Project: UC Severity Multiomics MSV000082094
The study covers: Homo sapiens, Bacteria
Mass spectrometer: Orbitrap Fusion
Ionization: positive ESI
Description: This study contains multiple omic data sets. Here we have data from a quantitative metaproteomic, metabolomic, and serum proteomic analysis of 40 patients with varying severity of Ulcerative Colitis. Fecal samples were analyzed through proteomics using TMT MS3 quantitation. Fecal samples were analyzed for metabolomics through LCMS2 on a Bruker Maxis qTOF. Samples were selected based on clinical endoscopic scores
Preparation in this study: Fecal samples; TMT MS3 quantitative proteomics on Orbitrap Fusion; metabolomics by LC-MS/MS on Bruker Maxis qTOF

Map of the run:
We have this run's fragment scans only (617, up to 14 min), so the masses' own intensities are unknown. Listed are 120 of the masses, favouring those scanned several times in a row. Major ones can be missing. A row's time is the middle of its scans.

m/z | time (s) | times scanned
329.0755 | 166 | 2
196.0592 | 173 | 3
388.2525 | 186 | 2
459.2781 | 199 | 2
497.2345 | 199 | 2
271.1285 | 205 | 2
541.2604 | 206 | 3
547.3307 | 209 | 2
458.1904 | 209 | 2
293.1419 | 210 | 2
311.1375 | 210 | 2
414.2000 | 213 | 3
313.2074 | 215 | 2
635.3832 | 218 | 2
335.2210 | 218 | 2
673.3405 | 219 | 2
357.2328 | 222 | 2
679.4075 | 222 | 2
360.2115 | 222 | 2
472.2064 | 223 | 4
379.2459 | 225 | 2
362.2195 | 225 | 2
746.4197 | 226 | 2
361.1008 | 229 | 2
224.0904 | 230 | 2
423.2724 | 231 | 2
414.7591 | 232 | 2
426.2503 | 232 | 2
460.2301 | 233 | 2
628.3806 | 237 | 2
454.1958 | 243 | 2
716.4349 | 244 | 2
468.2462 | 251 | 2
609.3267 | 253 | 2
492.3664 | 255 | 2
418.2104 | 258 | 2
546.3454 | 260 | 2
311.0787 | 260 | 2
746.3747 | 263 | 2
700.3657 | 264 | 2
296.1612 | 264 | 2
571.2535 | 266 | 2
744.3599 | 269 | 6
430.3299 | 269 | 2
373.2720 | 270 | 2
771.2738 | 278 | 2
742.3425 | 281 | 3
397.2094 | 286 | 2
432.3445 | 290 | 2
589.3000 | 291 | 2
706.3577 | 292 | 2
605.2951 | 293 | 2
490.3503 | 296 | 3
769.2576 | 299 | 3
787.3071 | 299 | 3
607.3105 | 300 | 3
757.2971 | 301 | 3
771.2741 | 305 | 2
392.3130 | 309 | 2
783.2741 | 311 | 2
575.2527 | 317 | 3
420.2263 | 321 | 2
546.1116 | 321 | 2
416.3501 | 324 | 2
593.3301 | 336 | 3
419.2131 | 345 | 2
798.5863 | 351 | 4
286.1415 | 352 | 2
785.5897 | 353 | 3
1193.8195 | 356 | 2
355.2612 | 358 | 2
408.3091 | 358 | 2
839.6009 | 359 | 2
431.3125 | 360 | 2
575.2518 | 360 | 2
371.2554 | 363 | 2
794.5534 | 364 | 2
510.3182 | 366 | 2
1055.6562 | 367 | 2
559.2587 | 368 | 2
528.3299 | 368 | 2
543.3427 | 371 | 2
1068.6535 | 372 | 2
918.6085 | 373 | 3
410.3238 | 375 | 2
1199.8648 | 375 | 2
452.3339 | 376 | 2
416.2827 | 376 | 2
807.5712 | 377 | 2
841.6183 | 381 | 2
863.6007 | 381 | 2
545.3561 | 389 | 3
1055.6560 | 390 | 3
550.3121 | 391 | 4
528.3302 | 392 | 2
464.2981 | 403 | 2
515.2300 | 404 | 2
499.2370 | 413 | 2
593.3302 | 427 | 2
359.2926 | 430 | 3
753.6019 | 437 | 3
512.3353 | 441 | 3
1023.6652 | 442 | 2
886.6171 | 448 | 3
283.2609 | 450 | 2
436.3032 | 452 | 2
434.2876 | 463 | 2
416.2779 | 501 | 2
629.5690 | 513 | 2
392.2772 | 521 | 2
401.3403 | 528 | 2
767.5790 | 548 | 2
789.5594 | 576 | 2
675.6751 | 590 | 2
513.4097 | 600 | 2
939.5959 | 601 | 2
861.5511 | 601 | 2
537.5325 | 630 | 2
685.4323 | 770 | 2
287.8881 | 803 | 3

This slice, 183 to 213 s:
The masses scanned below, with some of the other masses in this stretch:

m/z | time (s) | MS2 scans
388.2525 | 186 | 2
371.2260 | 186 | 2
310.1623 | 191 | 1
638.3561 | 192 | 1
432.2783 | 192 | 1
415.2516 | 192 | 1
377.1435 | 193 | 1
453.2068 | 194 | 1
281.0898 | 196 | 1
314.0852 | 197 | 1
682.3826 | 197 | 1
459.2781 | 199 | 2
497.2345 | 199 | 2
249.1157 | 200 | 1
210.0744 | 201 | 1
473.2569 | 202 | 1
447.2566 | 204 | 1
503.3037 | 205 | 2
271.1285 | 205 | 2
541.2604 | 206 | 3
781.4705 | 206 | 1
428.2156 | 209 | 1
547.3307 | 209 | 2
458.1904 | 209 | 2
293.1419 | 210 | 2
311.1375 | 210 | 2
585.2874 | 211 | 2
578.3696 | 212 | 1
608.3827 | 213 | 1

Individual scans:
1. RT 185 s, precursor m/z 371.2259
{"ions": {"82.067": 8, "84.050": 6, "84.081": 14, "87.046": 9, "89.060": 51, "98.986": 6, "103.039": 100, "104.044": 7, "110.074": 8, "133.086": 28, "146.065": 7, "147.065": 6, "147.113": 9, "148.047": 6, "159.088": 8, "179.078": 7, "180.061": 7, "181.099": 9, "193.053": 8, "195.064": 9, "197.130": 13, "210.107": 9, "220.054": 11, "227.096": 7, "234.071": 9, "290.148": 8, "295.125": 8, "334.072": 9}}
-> By mass alone: 103.039 C4H7O3+, 89.060 C4H9O2+, 84.081 C5H10N+. Possible markers: 89.060 (polyethylene glycol unit).

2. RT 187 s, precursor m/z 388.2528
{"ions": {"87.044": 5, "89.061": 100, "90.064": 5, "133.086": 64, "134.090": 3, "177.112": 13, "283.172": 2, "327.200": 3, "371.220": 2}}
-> Ion formula C16H38NO9+; adduct and structure open.

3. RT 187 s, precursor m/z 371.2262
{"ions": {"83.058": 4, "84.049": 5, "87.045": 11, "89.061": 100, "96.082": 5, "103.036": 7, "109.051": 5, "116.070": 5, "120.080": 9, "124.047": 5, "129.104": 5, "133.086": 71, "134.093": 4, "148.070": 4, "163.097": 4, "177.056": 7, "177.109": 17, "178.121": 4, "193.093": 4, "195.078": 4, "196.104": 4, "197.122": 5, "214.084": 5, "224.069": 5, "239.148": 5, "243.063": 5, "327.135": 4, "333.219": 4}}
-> Ion formula C16H35O9+; adduct and structure open. Another ion of the same compound would help confirm this.

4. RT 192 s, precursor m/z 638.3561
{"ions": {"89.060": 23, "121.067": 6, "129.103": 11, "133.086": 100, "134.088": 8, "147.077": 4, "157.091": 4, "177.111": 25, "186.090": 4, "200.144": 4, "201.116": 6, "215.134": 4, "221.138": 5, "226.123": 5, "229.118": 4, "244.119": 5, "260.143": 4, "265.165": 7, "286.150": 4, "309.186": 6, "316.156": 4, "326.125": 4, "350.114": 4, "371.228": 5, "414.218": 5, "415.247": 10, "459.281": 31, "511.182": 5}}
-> By mass alone: 133.086 C6H13O3+, 129.103 C6H13N2O+, 89.060 C4H9O2+. Possible markers: 133.086 (polyethylene glycol unit), 89.060 (polyethylene glycol unit).

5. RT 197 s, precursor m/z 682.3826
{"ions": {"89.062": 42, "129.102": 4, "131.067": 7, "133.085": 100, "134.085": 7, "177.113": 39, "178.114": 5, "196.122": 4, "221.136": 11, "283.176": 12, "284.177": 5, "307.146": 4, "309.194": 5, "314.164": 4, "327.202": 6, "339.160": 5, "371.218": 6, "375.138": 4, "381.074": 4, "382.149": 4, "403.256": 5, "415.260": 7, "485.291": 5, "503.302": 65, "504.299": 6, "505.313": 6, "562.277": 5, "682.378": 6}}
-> Ion formula probably C28H60NO17+. Estimated probability 0.55.

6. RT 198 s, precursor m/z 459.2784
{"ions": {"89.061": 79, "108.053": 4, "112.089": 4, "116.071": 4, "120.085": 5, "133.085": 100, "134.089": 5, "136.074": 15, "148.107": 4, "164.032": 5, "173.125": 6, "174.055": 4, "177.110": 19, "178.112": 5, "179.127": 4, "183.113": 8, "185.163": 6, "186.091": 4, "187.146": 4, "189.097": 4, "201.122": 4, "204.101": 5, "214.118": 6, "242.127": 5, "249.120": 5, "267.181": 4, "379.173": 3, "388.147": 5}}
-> Ion formula probably C20H43O11+. Another ion of the same compound would help confirm this. Estimated probability 0.68.

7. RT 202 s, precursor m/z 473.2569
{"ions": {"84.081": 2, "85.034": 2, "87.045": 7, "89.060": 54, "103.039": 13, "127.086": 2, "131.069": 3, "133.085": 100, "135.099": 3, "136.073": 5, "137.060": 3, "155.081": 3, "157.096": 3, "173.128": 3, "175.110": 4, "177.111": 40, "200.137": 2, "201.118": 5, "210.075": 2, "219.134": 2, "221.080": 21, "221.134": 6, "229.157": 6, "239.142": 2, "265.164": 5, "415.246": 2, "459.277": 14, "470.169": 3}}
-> Ion C20H41O12+, likely [M+H]+ of C20H40O12; structure open. Estimated probability 0.84.

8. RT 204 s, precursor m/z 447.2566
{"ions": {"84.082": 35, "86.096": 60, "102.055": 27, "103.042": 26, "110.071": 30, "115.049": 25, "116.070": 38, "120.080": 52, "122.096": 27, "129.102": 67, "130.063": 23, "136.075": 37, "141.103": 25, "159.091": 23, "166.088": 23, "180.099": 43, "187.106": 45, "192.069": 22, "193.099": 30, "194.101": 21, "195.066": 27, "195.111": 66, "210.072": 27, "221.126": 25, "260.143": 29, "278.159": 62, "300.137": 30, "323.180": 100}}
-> By mass alone: 122.096 C8H12N+, 120.080 C8H10N+, 116.070 C5H10NO2+, 102.055 C4H8NO2+, 86.096 C5H12N+. Possible markers: 120.080 (phenylalanine immonium), 86.096 (leucine or isoleucine immonium).

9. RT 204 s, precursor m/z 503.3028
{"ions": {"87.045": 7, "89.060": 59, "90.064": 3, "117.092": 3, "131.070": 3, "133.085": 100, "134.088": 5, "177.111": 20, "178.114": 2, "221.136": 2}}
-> Neutral formula C22H46O12 ([M+H]+); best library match undecaethylene glycol, SMILES OCCOCCOCCOCCOCCOCCOCCOCCOCCOCCOCCO. Class: Organic oxygen compounds / Organooxygen compounds.

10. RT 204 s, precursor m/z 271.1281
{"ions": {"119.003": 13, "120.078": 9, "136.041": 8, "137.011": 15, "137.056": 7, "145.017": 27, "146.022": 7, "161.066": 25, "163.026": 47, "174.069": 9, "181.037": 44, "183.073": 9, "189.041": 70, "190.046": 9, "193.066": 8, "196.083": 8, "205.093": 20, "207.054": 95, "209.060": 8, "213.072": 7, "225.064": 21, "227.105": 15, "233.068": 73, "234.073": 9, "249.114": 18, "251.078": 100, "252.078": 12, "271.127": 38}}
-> Reads as calcium adduct ion (CaC9H24N2O3Na+). Estimated probability 0.55.

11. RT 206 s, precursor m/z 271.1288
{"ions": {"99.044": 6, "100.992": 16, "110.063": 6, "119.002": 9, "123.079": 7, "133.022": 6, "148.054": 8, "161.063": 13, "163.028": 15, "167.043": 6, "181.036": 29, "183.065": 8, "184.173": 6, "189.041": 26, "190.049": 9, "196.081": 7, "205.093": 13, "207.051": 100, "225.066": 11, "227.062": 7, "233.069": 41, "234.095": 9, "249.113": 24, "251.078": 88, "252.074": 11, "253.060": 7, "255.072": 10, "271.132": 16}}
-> By mass alone: 99.044 C5H7O2+.

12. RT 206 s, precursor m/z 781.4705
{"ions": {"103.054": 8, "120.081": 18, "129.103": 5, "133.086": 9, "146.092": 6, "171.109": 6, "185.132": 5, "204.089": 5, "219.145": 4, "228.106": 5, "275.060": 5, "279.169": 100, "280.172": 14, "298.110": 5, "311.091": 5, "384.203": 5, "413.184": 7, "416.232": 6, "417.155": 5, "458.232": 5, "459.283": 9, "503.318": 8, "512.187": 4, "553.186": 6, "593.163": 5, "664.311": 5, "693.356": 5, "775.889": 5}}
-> By mass alone: 133.086 C6H13O3+, 120.081 C8H10N+, 103.054 C8H7+. Possible markers: 120.081 (phenylalanine immonium).

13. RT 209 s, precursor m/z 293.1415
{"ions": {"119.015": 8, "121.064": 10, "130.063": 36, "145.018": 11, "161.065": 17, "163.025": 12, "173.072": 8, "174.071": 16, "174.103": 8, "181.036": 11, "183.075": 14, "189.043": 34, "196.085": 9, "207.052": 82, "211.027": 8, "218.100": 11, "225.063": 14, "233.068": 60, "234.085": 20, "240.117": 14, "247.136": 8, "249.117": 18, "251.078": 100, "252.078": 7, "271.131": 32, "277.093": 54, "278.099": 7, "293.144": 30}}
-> Reads as calcium adduct ion (CaC15H25O3+). Estimated probability 0.55.

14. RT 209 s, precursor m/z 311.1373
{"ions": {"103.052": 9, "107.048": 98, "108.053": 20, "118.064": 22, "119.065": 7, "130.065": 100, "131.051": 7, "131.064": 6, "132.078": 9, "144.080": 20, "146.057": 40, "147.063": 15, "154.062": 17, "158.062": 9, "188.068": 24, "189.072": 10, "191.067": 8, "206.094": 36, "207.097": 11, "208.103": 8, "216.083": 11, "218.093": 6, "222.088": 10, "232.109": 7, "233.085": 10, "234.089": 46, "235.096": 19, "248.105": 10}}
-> [M+H]+ of C18H18N2O3; a weak lead is O=C(O)C(Cc1c[nH]c2ccccc12)NCc1ccc(O)cc1 or something close to it. Estimated probability 0.51.
Ranked candidates for C18H18N2O3 [M+H]+:
O=C(O)C(Cc1c[nH]c2ccccc12)NCc1ccc(O)cc1: 0.28
O=C(O)C(Cc1c[nH]c2ccccc12)NCc1ccccc1O: 0.04
none of these: 0.68

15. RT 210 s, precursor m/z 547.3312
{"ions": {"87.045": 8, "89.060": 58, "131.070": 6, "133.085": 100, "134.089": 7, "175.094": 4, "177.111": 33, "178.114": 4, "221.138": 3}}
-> [M+H]+ of C24H50O13; best candidate, uncertain: dodecaethylene glycol, OCCOCCOCCOCCOCCOCCOCCOCCOCCOCCOCCOCCO. Estimated probability 0.69. Class: Organooxygen compounds.
Ranked candidates for C24H50O13 [M+H]+:
dodecaethylene glycol, OCCOCCOCCOCCOCCOCCOCCOCCOCCOCCOCCOCCO: 0.69
none of these: 0.31

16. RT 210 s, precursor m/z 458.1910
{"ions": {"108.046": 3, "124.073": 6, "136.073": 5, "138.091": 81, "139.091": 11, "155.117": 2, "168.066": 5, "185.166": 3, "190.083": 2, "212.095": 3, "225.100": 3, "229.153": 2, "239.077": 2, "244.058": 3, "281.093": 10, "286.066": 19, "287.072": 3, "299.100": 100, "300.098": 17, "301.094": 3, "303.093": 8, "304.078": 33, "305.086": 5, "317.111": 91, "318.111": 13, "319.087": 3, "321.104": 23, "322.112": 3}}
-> Ion formula probably C23H28N3O7+. Estimated probability 0.82.

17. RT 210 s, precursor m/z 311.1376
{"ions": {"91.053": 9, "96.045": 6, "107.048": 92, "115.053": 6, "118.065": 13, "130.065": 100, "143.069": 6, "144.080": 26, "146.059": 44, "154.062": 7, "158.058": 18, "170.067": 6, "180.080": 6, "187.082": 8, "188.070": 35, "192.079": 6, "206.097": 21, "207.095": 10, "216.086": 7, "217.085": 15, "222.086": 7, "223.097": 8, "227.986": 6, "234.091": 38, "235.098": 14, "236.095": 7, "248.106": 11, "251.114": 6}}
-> [M+H]+ of C18H18N2O3; a weak lead is O=C(O)C(Cc1c[nH]c2ccccc12)NCc1ccc(O)cc1 or something close to it. Estimated probability 0.51.
Ranked candidates for C18H18N2O3 [M+H]+:
O=C(O)C(Cc1c[nH]c2ccccc12)NCc1ccc(O)cc1: 0.28
O=C(O)C(Cc1c[nH]c2ccccc12)NCc1ccccc1O: 0.04
none of these: 0.68

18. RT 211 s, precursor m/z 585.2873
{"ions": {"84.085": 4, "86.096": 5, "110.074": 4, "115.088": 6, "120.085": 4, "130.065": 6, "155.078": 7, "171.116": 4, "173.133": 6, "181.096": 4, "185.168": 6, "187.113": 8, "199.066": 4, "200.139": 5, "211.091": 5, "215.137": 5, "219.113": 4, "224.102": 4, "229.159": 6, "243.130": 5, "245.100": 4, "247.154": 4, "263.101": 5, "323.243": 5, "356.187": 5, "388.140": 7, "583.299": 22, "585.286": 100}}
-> Appears at about the same time as scan 15, and together they fit one molecule, C24H50O13, as [M+H]+ there and [M+K]+ here. Going by this scan only: By mass alone: 173.133 C13H17+, 171.116 C13H15+, 130.065 C9H8N+, 86.096 C5H12N+. Possible markers: 130.065 (indole methylene), 86.096 (leucine or isoleucine immonium).

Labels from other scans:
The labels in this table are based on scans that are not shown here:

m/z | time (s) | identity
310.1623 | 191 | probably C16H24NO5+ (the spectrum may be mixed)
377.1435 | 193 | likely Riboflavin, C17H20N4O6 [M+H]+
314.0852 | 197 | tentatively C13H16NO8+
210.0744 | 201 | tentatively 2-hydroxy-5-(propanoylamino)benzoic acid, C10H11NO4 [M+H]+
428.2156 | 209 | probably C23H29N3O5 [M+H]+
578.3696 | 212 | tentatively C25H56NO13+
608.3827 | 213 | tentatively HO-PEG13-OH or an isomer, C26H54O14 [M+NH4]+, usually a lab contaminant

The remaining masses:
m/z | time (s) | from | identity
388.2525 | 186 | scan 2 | probably C16H38NO9+
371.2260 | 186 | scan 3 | probably C16H35O9+, in a PEG-type series, so probably a contaminant
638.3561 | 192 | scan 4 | unassigned
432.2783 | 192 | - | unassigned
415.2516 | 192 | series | probably an ethoxylated polymer, in a series with steps of C2H4O
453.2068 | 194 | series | probably an ethoxylated polymer, in a series with steps of C2H4O
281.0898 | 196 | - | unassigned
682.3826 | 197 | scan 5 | tentatively C28H60NO17+
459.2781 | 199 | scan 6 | tentatively C20H43O11+, in a PEG-type series, so probably a contaminant
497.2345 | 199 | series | probably an ethoxylated polymer, in a series with steps of C2H4O
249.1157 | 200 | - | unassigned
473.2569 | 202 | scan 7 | probably C20H40O12 [M+H]+
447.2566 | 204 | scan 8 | unassigned
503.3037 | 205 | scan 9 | putatively undecaethylene glycol, C22H46O12 [M+H]+, usually a lab contaminant
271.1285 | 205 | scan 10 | probably a calcium adduct ion
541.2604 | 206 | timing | probably [M+K]+ of the molecule that gives 503.3037 (putatively undecaethylene glycol), usually a lab contaminant
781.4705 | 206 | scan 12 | unassigned
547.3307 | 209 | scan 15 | tentatively dodecaethylene glycol, C24H50O13 [M+H]+, usually a lab contaminant
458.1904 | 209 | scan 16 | tentatively C23H28N3O7+
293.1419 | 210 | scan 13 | probably a calcium adduct ion
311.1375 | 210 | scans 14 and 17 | tentatively O=C(O)C(Cc1c[nH]c2ccccc12)NCc1ccc(O)cc1 or an isomer, C18H18N2O3 [M+H]+
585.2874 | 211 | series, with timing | probably [M+K]+ of the molecule that gives 547.3307 (tentatively dodecaethylene glycol), usually a lab contaminant

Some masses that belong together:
- At 205 s, 2 masses probably come from one molecule, putatively undecaethylene glycol (C22H46O12), usually a lab contaminant: 503.3037 [M+H]+ and 541.2604 [M+K]+.
- At 209 s, 2 masses probably come from one molecule, tentatively dodecaethylene glycol (C24H50O13), usually a lab contaminant: 547.3307 [M+H]+ and 585.2874 [M+K]+.